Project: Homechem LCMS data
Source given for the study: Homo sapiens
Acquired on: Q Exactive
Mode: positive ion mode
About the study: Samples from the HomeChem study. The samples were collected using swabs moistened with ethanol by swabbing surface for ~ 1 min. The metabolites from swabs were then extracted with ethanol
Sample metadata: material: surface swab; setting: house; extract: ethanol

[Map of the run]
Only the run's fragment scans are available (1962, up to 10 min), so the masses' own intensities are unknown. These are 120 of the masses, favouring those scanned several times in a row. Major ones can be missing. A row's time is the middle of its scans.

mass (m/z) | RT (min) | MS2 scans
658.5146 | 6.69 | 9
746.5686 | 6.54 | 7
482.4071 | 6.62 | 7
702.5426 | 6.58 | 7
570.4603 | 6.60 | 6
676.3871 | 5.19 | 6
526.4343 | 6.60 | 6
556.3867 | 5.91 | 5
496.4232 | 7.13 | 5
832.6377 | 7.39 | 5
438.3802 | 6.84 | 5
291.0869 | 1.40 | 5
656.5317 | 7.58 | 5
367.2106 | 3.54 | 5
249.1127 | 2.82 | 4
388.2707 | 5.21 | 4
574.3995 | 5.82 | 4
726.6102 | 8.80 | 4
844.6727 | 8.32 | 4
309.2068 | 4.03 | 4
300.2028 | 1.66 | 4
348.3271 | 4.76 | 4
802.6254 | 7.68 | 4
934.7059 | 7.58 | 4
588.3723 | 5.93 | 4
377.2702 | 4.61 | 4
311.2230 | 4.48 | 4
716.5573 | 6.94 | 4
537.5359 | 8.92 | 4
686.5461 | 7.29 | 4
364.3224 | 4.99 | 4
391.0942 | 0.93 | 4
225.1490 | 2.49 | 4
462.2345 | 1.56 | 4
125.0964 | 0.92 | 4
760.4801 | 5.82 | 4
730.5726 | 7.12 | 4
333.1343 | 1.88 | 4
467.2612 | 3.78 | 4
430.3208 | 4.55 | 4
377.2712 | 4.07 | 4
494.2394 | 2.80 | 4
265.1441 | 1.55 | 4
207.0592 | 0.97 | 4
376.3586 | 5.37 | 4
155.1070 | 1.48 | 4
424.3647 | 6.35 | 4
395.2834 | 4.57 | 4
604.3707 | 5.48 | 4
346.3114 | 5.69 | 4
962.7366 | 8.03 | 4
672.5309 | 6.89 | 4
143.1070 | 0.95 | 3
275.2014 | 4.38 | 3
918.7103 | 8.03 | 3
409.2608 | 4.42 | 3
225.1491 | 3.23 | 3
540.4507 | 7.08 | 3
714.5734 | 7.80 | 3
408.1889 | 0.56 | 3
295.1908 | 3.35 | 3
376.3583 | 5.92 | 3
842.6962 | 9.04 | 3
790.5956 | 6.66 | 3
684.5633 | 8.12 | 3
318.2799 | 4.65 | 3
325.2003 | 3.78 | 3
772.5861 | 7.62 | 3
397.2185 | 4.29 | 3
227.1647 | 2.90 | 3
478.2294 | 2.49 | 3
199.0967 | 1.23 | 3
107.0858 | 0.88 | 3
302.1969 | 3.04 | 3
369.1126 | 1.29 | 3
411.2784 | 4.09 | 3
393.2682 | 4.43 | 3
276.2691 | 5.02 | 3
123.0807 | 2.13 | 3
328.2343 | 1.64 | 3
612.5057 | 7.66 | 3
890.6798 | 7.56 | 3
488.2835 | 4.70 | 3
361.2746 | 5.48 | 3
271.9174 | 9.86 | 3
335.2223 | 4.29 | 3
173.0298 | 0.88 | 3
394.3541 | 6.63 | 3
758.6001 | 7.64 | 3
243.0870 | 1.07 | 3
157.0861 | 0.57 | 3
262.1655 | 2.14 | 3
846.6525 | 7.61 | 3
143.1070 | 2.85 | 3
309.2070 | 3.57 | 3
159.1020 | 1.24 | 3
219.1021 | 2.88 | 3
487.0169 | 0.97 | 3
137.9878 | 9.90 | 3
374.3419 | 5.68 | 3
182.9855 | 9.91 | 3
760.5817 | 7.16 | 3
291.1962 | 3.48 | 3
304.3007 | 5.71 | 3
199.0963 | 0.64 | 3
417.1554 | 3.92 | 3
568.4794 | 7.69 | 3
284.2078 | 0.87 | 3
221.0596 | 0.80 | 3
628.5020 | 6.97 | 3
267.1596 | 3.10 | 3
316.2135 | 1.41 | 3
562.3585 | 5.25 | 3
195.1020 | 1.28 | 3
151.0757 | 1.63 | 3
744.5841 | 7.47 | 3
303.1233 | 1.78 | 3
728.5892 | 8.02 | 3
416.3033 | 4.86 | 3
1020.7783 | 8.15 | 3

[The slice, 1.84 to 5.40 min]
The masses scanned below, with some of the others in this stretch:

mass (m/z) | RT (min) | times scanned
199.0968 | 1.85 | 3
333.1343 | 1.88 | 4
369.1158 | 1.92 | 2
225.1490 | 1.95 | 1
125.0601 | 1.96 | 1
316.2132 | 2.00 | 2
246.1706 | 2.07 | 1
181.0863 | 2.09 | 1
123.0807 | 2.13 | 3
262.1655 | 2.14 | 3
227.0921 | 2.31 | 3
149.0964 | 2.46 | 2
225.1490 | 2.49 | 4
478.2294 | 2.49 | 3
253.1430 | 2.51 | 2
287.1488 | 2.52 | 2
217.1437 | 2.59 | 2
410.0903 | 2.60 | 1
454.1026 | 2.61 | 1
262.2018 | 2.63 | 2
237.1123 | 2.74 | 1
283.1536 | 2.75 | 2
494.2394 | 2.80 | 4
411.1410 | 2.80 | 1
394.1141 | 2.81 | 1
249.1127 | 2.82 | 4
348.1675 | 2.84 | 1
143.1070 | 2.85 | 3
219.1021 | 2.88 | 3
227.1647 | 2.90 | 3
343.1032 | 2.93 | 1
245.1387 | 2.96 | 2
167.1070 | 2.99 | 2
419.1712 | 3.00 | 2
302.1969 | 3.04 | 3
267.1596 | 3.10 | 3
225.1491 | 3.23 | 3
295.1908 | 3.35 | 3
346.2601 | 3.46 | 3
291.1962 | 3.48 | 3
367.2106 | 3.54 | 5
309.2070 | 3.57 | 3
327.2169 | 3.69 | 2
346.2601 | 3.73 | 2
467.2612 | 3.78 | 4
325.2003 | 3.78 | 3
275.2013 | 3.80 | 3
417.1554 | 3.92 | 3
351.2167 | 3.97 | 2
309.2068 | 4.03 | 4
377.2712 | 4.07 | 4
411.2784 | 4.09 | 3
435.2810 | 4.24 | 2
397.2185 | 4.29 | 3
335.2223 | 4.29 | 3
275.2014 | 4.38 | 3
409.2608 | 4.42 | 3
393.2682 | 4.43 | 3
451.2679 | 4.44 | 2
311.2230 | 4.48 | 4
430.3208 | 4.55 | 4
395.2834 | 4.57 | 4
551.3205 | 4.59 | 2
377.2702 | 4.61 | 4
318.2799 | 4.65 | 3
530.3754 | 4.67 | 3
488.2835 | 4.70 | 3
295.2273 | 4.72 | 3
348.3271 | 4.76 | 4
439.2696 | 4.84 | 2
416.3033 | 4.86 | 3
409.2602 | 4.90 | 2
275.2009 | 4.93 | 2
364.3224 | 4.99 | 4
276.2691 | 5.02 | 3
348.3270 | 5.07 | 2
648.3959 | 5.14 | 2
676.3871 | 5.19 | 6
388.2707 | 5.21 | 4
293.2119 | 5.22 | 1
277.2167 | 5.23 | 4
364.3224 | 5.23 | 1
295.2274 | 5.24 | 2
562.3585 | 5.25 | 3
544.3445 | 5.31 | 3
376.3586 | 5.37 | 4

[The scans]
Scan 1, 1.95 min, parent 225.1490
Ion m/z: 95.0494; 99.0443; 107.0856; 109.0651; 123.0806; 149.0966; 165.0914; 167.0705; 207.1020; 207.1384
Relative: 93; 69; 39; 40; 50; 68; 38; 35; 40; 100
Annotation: C13H21O3+; most likely C13H20O3 as [M+H]+. No structure assigned.
Peaks: 207.1384 C13H19O2+ loss of H2O | 167.0705 C9H11O3+ loss of C4H10 | 165.0914 C10H13O2+ loss of C3H8O | 149.0966 C10H13O+ loss of C3H8O2 | 123.0806 C8H11O+ loss of C5H10O2 | 109.0651 C7H9O+ loss of C6H12O2 | 107.0856 C8H11+ loss of C5H10O3 | 99.0443 C5H7O2+ loss of C8H14O | 95.0494 C6H7O+ loss of C7H14O2

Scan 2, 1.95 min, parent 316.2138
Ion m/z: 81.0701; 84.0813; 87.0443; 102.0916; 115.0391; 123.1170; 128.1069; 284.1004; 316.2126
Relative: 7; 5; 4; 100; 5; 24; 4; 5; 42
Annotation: C16H30NO5+; most likely C16H29NO5 as [M+H]+. No structure assigned. Class: Fatty Acyls.
Peaks: 316.2126 C16H30NO5+ (precursor) | 128.1069 C7H14NO+ loss of C9H16O4 | 123.1170 C9H15+ loss of C7H15NO5 | 115.0391 C5H7O3+ | 102.0916 C5H12NO+ | 84.0813 C5H10N+ | 81.0701 C6H9+
Structure candidates for C16H29NO5 [M+H]+, most likely first: COC(=O)CCC(=O)OCCN1C(C)(C)CC(O)CC1(C)C 0.11 | CC1(C)CC(OC(=O)CCCC(=O)O)CC(C)(C)N1CCO (in silico) 0.03 | COC(=O)CCC(=O)OC1CC(C)(C)N(CCO)C(C)(C)C1 (in silico) 0.03 | not listed 0.83

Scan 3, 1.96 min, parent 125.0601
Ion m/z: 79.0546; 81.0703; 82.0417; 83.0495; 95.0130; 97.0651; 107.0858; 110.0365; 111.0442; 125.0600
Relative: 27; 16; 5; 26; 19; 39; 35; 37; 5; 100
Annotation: C7H9O2+; most likely C7H8O2 as [M+H]+. No structure assigned. Class: Phenols.
Peaks: 125.0600 C7H9O2+ (precursor) | 111.0442 C6H7O2+ loss of CH2 | 110.0365 C6H6O2+• | 97.0651 C6H9O+ loss of CO | 95.0130 C5H3O2+ loss of C2H6 | 83.0495 C5H7O+ loss of C2H2O | 81.0703 C6H9+ loss of CO2 | 79.0546 C6H7+ loss of CH2O2
Structure candidates for C7H8O2 [M+H]+, most likely first: Guaiacol, COc1ccccc1O 0.12 | 3-methoxyphenol, COc1cccc(O)c1 0.06 | 4-Methoxyphenol, COc1ccc(O)cc1 0.06 | Methylhydroquinone, Cc1cc(O)ccc1O 0.05 | not listed 0.71

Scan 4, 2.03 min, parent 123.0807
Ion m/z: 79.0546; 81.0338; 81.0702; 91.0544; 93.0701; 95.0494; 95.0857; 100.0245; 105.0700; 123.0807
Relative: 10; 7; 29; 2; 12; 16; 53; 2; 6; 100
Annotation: Composition C8H11O+; not identified further.
Peaks: 123.0807 C8H11O+ (precursor) | 105.0700 C8H9+ loss of H2O | 95.0857 C7H11+ loss of CO | 95.0494 C6H7O+ loss of C2H4 | 93.0701 C7H9+ loss of CH2O | 91.0544 C7H7+ loss of CH4O | 81.0702 C6H9+ loss of C2H2O | 81.0338 C5H5O+ loss of C3H6 | 79.0546 C6H7+ loss of C2H4O

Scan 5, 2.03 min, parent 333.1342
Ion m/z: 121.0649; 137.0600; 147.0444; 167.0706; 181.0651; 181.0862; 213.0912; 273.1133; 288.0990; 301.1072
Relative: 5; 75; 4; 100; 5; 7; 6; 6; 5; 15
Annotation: Composition C18H21O6+; not identified further.
Peaks: 301.1072 C17H17O5+ loss of CH4O | 273.1133 C16H17O4+ loss of C2H4O2 | 213.0912 C14H13O2+ loss of C4H8O4 | 181.0862 C10H13O3+ loss of C8H8O3 | 181.0651 C13H9O+ loss of C5H12O5 | 167.0706 C9H11O3+ loss of C9H10O3 | 147.0444 C9H7O2+ loss of C9H14O4 | 137.0600 C8H9O2+ loss of C10H12O4 | 121.0649 C8H9O+

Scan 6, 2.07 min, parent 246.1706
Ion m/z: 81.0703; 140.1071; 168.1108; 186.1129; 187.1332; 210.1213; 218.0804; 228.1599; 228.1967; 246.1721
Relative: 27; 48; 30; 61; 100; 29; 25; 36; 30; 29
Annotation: Composition C12H24NO4+; not identified further.
Peaks: 246.1721 C12H24NO4+ (precursor) | 228.1599 C12H22NO3+ loss of H2O | 187.1332 C10H19O3+ loss of C2H5NO | 186.1129 C9H16NO3+ loss of C3H8O | 140.1071 C8H14NO+ loss of C4H10O3 | 81.0703 C6H9+ loss of C6H15NO4

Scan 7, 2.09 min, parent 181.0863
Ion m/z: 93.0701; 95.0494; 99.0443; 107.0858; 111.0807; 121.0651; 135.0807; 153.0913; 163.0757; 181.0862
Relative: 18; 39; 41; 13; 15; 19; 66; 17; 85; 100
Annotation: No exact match. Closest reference: 3,4-dihydroxyphenylglycol, OCC(O)c1ccc(O)c(O)c1 ([M+H-H2O]+ 153.0546), shifted by +28.0313 (+C2H4). That gives C10H13O3+. The scaffold is a hypothesis.
Peaks: 181.0862 C10H13O3+ (precursor) | 163.0757 C10H11O2+ loss of H2O | 153.0913 C9H13O2+ loss of CO | 135.0807 C9H11O+ loss of CH2O2 | 121.0651 C8H9O+ loss of C2H4O2 | 111.0807 C7H11O+ loss of C3H2O2 | 107.0858 C8H11+ loss of C2H2O3 | 95.0494 C6H7O+ loss of C4H6O2 | 93.0701 C7H9+ loss of C3H4O3

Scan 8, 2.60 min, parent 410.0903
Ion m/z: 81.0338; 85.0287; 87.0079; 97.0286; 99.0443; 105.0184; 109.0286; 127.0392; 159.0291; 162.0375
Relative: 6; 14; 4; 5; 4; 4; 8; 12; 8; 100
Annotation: Ranked ion formulas (unconfirmed): C18H20NO8S+ 0.56. Assuming C18H20NO8S+: fragment formulas: 162.0375 C9H8NS+, 159.0291 C6H7O5+, 127.0392 C6H7O3+, 109.0286 C6H5O2+, 105.0184 C3H5O4+, 99.0443 C5H7O2+, 97.0286 C5H5O2+, 85.0287 C4H5O2+, 81.0338 C5H5O+. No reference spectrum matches.

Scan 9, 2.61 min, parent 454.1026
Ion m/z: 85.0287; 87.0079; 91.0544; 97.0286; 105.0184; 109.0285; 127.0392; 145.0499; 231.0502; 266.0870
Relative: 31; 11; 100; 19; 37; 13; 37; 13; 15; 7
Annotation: Ion formula probably C16H24NO12S+.
Peaks: 266.0870 C9H16NO8+ loss of C7H8O4S | 231.0502 C9H11O7+ | 145.0499 C6H9O4+ | 127.0392 C6H7O3+ | 109.0285 C6H5O2+ | 105.0184 C3H5O4+ | 97.0286 C5H5O2+ | 91.0544 C7H7+ | 87.0079 C3H3O3+ | 85.0287 C4H5O2+

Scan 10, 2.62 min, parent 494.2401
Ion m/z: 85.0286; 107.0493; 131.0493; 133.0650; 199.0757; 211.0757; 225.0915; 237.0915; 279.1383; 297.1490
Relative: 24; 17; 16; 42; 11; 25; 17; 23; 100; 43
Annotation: C25H36NO9+; most likely C25H32O9 as [M+NH4]+. No structure assigned. Class: Lignan glycosides.
Peaks: 297.1490 C19H21O3+ loss of C6H15NO6 | 237.0915 C16H13O2+ | 225.0915 C15H13O2+ | 211.0757 C14H11O2+ | 199.0757 C13H11O2+ | 133.0650 C9H9O+ | 131.0493 C9H7O+ | 107.0493 C7H7O+ | 85.0286 C4H5O2+
Structure candidates for C25H32O9 [M+NH4]+, most likely first: OCC1OC(Oc2ccc3cc2Oc2ccc(cc2)CCC(O)CC(O)CC3)C(O)C(O)C1O (in silico) 0.10 | not listed 0.90

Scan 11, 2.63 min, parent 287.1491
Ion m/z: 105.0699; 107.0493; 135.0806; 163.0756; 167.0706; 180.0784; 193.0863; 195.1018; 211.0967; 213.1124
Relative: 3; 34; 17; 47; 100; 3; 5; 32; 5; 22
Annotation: Tentatively COc1cc(CCCO)cc(OC)c1OC(CO)CO (C14H22O6, [M+H]+). Class: Benzene and substituted derivatives.
Peaks: 213.1124 C11H17O4+ loss of C3H6O2 | 211.0967 C11H15O4+ loss of C3H8O2 | 195.1018 C11H15O3+ loss of C3H8O3 | 193.0863 C11H13O3+ | 167.0706 C9H11O3+ loss of C5H12O3 | 135.0806 C9H11O+ loss of C5H12O5 | 107.0493 C7H7O+ loss of C7H16O5
Structure candidates for C14H22O6 [M+H]+, most likely first: COc1cc(CCCO)cc(OC)c1OC(CO)CO 0.68 | not listed 0.32

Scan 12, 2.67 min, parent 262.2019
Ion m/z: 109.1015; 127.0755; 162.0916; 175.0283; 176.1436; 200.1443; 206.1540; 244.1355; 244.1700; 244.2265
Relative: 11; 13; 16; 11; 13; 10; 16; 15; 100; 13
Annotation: Ion formula probably C13H28NO4+. A better scan would help confirm this.

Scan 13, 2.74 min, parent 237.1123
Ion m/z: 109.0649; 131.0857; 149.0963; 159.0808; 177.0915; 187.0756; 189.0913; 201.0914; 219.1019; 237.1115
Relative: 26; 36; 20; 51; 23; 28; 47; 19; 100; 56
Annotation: C13H17O4+; most likely C13H16O4 as [M+H]+. No structure assigned.
Peaks: 237.1115 C13H17O4+ (precursor) | 219.1019 C13H15O3+ loss of H2O | 201.0914 C13H13O2+ loss of 2 H2O | 189.0913 C12H13O2+ loss of CH4O2 | 187.0756 C12H11O2+ | 177.0915 C11H13O2+ loss of C2H4O2 | 159.0808 C11H11O+ loss of C2H6O3 | 149.0963 C10H13O+ loss of C3H4O3 | 131.0857 C10H11+ loss of C3H6O4 | 109.0649 C7H9O+ loss of C6H8O3

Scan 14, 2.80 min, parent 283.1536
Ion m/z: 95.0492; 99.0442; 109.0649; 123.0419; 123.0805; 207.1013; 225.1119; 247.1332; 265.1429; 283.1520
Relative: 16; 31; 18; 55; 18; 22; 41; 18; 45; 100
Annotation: Precursor loses H2O to 265.1429, 2 H2O to 247.1332. Fragments with one fitting formula: 123.0805 C8H11O+, 109.0649 C7H9O+, 99.0442 C5H7O2+, 95.0492 C6H7O+. No formula scored well. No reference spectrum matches.

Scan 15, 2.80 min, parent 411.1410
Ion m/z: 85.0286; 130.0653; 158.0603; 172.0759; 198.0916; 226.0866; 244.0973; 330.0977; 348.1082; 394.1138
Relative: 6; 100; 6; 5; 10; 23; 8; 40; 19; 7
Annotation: C18H23N2O9+; most likely C18H19NO9 as [M+NH4]+. No structure assigned.
Peaks: 394.1138 C18H20NO9+ loss of NH3 | 348.1082 C17H18NO7+ loss of CH5NO2 | 330.0977 C17H16NO6+ | 244.0973 C14H14NO3+ loss of C4H9NO6 | 226.0866 C14H12NO2+ loss of C4H11NO7 | 198.0916 C13H12NO+ | 172.0759 C11H10NO+ | 158.0603 C10H8NO+ | 130.0653 C9H8N+ | 85.0286 C4H5O2+

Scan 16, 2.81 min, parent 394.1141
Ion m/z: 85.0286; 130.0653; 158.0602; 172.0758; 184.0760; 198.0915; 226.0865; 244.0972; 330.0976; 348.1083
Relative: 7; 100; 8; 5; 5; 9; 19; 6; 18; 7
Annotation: Comes out with scan 15, and the two masses fit one molecule, C18H19NO9, as [M+NH4]+ there and [M+H]+ here. So this ion is probably C18H20NO9+.
Peaks: 348.1083 C17H18NO7+ loss of CH2O2 | 330.0976 C17H16NO6+ loss of CH2O2 + H2O | 244.0972 C14H14NO3+ loss of C4H6O6 | 226.0865 C14H12NO2+ loss of C4H8O7 | 198.0915 C13H12NO+ loss of C5H8O8 | 184.0760 C12H10NO+ | 172.0758 C11H10NO+ | 158.0602 C10H8NO+ | 130.0653 C9H8N+ | 85.0286 C4H5O2+

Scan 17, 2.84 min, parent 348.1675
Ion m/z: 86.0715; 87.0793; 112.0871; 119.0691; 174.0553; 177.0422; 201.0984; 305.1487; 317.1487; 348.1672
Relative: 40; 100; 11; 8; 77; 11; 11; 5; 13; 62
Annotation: Formula C16H21N5O4 ([M+H]+), rings plus double bonds: 9. No structure assigned.
Peaks: 348.1672 C16H22N5O4+ (precursor) | 317.1487 C15H19N5O3+• | 201.0984 C7H13N4O3+ loss of C9H9NO | 177.0422 C9H7NO3+• | 174.0553 C10H8NO2+ loss of C6H14N4O2 | 112.0871 C5H10N3+ | 86.0715 C3H8N3+

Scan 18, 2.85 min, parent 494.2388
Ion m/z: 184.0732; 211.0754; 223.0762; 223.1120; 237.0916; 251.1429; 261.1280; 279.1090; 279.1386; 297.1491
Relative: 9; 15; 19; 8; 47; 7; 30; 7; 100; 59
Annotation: Composition C25H36NO9+; not identified further.
Peaks: 297.1491 C19H21O3+ loss of C6H15NO6 | 279.1090 C11H19O8+ | 261.1280 C19H17O+ | 251.1429 C18H19O+ | 237.0916 C16H13O2+ | 223.1120 C16H15O+ | 223.0762 C15H11O2+ | 211.0754 C14H11O2+

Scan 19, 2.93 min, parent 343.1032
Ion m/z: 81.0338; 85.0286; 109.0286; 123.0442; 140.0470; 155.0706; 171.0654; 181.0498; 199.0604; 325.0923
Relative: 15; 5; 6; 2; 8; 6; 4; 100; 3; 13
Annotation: [M+H-H2O]+ of C15H20O10; a weak lead is COc1cc(C(=O)OCC2OC(O)C(O)C(O)C2O)cc(OC)c1O or something close to it. Class: Tannins.
Peaks: 325.0923 C15H17O8+ loss of H2O | 181.0498 C9H9O4+ loss of C6H10O5 | 155.0706 C8H11O3+ loss of C7H8O6 | 109.0286 C6H5O2+ | 85.0286 C4H5O2+ | 81.0338 C5H5O+

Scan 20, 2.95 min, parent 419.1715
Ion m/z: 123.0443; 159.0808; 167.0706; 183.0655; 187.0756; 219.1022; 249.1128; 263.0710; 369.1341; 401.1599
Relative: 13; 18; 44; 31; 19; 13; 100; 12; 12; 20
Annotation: C22H27O8+; most likely C22H26O8 as [M+H]+. No structure assigned.
Peaks: 401.1599 C22H25O7+ loss of H2O | 369.1341 C21H21O6+ | 249.1128 C14H17O4+ loss of C8H10O4 | 219.1022 C13H15O3+ | 187.0756 C12H11O2+ | 183.0655 C9H11O4+ | 167.0706 C9H11O3+ | 159.0808 C11H11O+ | 123.0443 C7H7O2+
Structure candidates for C22H26O8 [M+H]+, most likely first: syringaresinol, COc1cc(C2OCC3C(c4cc(OC)c(O)c(OC)c4)OCC23)cc(OC)c1O 0.08 | COc1cc2c(c(OC)c1O)C1c3c(cc(OC)c(O)c3OC)OCC(C2)C1CO 0.06 | not listed 0.86

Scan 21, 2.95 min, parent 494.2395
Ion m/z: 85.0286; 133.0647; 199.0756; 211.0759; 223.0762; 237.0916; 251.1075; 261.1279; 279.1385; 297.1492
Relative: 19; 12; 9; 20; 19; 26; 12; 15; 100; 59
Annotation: C25H36NO9+; most likely C25H32O9 as [M+NH4]+. No structure assigned.
Peaks: 297.1492 C19H21O3+ loss of C6H15NO6 | 261.1279 C19H17O+ | 251.1075 C17H15O2+ | 237.0916 C16H13O2+ | 223.0762 C15H11O2+ | 211.0759 C14H11O2+ | 199.0756 C13H11O2+ | 133.0647 C9H9O+ | 85.0286 C4H5O2+

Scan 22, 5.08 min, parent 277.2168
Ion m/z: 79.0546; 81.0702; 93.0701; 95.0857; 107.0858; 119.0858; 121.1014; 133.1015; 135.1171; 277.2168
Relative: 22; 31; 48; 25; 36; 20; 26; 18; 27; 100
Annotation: Composition C18H29O2+; not identified further.
Peaks: 277.2168 C18H29O2+ (precursor) | 135.1171 C10H15+ loss of C8H14O2 | 133.1015 C10H13+ loss of C8H16O2 | 121.1014 C9H13+ loss of C9H16O2 | 119.0858 C9H11+ loss of C9H18O2 | 107.0858 C8H11+ loss of C10H18O2 | 95.0857 C7H11+ loss of C11H18O2 | 93.0701 C7H9+ loss of C11H20O2 | 81.0702 C6H9+ loss of C12H20O2 | 79.0546 C6H7+ loss of C12H22O2

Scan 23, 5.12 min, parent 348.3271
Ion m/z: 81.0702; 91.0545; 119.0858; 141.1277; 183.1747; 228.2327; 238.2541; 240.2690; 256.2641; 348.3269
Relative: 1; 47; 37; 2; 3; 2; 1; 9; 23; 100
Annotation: Composition C23H42NO+; not identified further. Class: Benzene and substituted derivatives.
Peaks: 348.3269 C23H42NO+ (precursor) | 256.2641 C16H34NO+ loss of C7H8 | 240.2690 C16H34N+ loss of C7H8O | 228.2327 C14H30NO+ loss of C9H12 | 183.1747 C12H23O+ loss of C11H19N | 141.1277 C9H17O+ | 119.0858 C9H11+ | 91.0545 C7H7+

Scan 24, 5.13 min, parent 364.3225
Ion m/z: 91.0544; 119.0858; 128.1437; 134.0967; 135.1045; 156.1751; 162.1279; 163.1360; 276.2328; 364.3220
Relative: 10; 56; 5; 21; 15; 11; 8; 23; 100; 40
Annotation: Composition C23H42NO2+; not identified further.
Peaks: 364.3220 C23H42NO2+ (precursor) | 276.2328 C18H30NO+ loss of C5H12O | 163.1360 C11H17N+• | 162.1279 C11H16N+ | 156.1751 C10H22N+ | 135.1045 C9H13N+• | 134.0967 C9H12N+ | 128.1437 C8H18N+ | 119.0858 C9H11+ | 91.0544 C7H7+

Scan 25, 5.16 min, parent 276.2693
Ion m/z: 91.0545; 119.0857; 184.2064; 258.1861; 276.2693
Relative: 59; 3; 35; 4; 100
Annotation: Composition C19H34N+; not identified further. Class: Benzene and substituted derivatives.
Peaks: 276.2693 C19H34N+ (precursor) | 184.2064 C12H26N+ loss of C7H8 | 119.0857 C9H11+ loss of C10H23N | 91.0545 C7H7+ loss of C12H27N

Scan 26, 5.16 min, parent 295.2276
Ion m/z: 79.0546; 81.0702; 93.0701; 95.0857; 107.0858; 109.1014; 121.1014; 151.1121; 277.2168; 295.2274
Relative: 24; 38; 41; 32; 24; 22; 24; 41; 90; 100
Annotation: Composition C18H31O3+; not identified further.
Peaks: 295.2274 C18H31O3+ (precursor) | 277.2168 C18H29O2+ loss of H2O | 151.1121 C10H15O+ loss of C8H16O2 | 121.1014 C9H13+ loss of C9H18O3 | 109.1014 C8H13+ loss of C10H18O3 | 107.0858 C8H11+ loss of C10H20O3 | 95.0857 C7H11+ | 93.0701 C7H9+ | 81.0702 C6H9+ | 79.0546 C6H7+

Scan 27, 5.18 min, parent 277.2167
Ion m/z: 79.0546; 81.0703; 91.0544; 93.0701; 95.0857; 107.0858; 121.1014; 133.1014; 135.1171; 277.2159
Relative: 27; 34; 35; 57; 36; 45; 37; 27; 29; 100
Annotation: Composition C18H29O2+; not identified further.
Peaks: 277.2159 C18H29O2+ (precursor) | 135.1171 C10H15+ loss of C8H14O2 | 133.1014 C10H13+ loss of C8H16O2 | 121.1014 C9H13+ loss of C9H16O2 | 107.0858 C8H11+ loss of C10H18O2 | 95.0857 C7H11+ loss of C11H18O2 | 93.0701 C7H9+ loss of C11H20O2 | 91.0544 C7H7+ loss of C11H22O2 | 81.0703 C6H9+ loss of C12H20O2 | 79.0546 C6H7+ loss of C12H22O2

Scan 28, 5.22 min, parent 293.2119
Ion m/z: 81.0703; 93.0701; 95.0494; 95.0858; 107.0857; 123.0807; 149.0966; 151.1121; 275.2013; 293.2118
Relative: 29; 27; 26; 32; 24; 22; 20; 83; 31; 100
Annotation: Composition C18H29O3+; not identified further.
Peaks: 293.2118 C18H29O3+ (precursor) | 275.2013 C18H27O2+ loss of H2O | 151.1121 C10H15O+ loss of C8H14O2 | 149.0966 C10H13O+ loss of C8H16O2 | 123.0807 C8H11O+ loss of C10H18O2 | 107.0857 C8H11+ loss of C10H18O3 | 95.0858 C7H11+ loss of C11H18O3 | 95.0494 C6H7O+ loss of C12H22O2 | 93.0701 C7H9+ | 81.0703 C6H9+

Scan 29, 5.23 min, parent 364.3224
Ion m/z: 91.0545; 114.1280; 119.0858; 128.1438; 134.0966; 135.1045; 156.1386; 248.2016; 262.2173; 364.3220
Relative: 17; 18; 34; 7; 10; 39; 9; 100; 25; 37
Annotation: Ion formula probably C23H42NO2+.
Peaks: 364.3220 C23H42NO2+ (precursor) | 262.2173 C17H28NO+ loss of C6H14O | 248.2016 C16H26NO+ loss of C7H16O | 156.1386 C9H18NO+ | 135.1045 C9H13N+• | 134.0966 C9H12N+ | 128.1438 C8H18N+ | 119.0858 C9H11+ | 114.1280 C7H16N+ | 91.0545 C7H7+

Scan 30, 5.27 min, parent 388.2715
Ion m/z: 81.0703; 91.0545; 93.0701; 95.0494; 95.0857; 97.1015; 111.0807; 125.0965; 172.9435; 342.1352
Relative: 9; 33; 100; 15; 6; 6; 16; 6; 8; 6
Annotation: Composition C20H38NO6+; not identified further.
Peaks: 125.0965 C8H13O+ | 111.0807 C7H11O+ | 97.1015 C7H13+ | 95.0857 C7H11+ | 95.0494 C6H7O+ | 93.0701 C7H9+ | 91.0545 C7H7+ | 81.0703 C6H9+

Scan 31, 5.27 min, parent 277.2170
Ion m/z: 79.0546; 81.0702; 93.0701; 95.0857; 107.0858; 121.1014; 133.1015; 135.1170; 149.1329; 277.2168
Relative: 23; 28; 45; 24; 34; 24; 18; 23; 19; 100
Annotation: Composition C18H29O2+; not identified further.
Peaks: 277.2168 C18H29O2+ (precursor) | 149.1329 C11H17+ loss of C7H12O2 | 135.1170 C10H15+ loss of C8H14O2 | 133.1015 C10H13+ loss of C8H16O2 | 121.1014 C9H13+ loss of C9H16O2 | 107.0858 C8H11+ loss of C10H18O2 | 95.0857 C7H11+ loss of C11H18O2 | 93.0701 C7H9+ loss of C11H20O2 | 81.0702 C6H9+ loss of C12H20O2 | 79.0546 C6H7+ loss of C12H22O2

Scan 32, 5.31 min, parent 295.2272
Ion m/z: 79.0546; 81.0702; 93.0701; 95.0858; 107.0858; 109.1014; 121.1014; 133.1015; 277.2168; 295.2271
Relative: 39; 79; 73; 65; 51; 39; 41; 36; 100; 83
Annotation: Composition C18H31O3+; not identified further.
Peaks: 295.2271 C18H31O3+ (precursor) | 277.2168 C18H29O2+ loss of H2O | 133.1015 C10H13+ loss of C8H18O3 | 121.1014 C9H13+ loss of C9H18O3 | 109.1014 C8H13+ loss of C10H18O3 | 107.0858 C8H11+ loss of C10H20O3 | 95.0858 C7H11+ | 93.0701 C7H9+ | 81.0702 C6H9+ | 79.0546 C6H7+

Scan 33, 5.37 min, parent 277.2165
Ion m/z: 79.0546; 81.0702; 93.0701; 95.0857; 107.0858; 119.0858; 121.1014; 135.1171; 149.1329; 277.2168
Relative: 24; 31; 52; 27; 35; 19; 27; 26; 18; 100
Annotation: Composition C18H29O2+; not identified further.
Peaks: 277.2168 C18H29O2+ (precursor) | 149.1329 C11H17+ loss of C7H12O2 | 135.1171 C10H15+ loss of C8H14O2 | 121.1014 C9H13+ loss of C9H16O2 | 119.0858 C9H11+ loss of C9H18O2 | 107.0858 C8H11+ loss of C10H18O2 | 95.0857 C7H11+ loss of C11H18O2 | 93.0701 C7H9+ loss of C11H20O2 | 81.0702 C6H9+ loss of C12H20O2 | 79.0546 C6H7+ loss of C12H22O2

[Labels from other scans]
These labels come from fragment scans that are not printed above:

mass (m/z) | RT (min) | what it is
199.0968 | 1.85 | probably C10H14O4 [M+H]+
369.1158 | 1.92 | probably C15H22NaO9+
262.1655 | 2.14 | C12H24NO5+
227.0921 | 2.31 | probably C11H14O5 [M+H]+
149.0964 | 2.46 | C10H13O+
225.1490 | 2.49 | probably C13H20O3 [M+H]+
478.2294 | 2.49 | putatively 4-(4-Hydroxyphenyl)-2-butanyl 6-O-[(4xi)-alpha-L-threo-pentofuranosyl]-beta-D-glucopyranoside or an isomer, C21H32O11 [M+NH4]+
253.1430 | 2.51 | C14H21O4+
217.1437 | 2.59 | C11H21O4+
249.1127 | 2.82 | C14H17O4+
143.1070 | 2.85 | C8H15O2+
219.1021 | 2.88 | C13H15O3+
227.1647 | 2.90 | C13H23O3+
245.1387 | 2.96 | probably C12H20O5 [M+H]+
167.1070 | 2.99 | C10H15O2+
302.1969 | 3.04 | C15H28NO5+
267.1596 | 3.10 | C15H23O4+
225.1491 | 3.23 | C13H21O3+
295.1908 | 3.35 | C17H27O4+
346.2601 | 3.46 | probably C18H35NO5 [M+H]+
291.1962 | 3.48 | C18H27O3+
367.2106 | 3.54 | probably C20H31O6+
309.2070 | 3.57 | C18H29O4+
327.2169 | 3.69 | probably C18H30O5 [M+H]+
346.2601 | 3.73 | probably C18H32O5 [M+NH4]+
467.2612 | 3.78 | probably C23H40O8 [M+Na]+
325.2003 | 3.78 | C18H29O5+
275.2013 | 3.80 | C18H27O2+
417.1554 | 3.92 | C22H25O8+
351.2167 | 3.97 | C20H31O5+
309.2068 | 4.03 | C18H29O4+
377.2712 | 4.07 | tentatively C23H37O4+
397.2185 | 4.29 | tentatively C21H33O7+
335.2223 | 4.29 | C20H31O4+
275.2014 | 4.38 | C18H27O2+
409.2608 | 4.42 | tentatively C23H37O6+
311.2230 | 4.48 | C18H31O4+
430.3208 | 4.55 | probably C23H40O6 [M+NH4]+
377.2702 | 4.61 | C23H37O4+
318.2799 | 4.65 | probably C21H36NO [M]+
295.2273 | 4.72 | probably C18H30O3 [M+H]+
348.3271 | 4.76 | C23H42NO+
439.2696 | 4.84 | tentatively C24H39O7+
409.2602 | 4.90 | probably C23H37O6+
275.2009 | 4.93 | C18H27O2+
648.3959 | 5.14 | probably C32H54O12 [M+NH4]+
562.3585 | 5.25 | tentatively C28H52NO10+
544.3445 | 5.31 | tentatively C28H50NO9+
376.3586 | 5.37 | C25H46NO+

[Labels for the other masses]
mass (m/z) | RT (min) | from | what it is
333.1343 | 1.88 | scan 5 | C18H21O6+
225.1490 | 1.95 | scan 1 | probably C13H20O3 [M+H]+
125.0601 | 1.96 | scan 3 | probably C7H8O2 [M+H]+
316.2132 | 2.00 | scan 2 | probably C16H29NO5 [M+H]+
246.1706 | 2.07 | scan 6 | C12H24NO4+
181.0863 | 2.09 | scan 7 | C10H13O3+
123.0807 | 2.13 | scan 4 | C8H11O+
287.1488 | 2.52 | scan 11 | tentatively COc1cc(CCCO)cc(OC)c1OC(CO)CO, C14H22O6 [M+H]+
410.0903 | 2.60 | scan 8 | unassigned
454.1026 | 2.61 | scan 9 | tentatively C16H24NO12S+
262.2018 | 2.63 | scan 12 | tentatively C13H28NO4+
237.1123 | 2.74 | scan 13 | probably C13H16O4 [M+H]+
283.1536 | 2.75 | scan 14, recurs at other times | unassigned (perhaps background, or a peak's tail)
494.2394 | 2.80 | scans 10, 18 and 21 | probably C25H32O9 [M+NH4]+
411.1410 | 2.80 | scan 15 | probably C18H19NO9 [M+NH4]+
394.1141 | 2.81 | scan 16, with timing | probably [M+H]+ of the molecule that gives 411.1410 (C18H19NO9)
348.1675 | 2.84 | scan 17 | probably C16H21N5O4 [M+H]+
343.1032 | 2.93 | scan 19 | tentatively COc1cc(C(=O)OCC2OC(O)C(O)C(O)C2O)cc(OC)c1O or an isomer, C15H20O10 [M+H-H2O]+
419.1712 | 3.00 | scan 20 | probably C22H26O8 [M+H]+
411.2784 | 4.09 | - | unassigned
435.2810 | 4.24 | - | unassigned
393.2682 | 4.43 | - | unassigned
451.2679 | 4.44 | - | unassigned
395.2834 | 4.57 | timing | probably [M+H-H2O]+ of the molecule that gives 430.3208 (C23H40O6)
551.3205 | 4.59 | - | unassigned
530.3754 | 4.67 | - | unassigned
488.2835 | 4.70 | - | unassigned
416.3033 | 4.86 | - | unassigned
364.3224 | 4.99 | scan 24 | C23H42NO2+
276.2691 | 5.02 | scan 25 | C19H34N+
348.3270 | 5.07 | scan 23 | C23H42NO+
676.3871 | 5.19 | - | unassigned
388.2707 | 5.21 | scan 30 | C20H38NO6+
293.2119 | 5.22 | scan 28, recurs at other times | C18H29O3+ (perhaps background, or a peak's tail)
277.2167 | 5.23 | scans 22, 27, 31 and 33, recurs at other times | C18H29O2+ (perhaps background, or a peak's tail)
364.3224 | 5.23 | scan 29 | tentatively C23H42NO2+
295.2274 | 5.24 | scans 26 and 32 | C18H31O3+

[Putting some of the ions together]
- At 2.80 min, 2 masses probably come from one molecule, C18H19NO9: 411.1410 [M+NH4]+ and 394.1141 [M+H]+.
- At 4.55 min, 2 masses probably come from one molecule, C23H40O6: 430.3208 [M+NH4]+ and 395.2834 [M+H-H2O]+.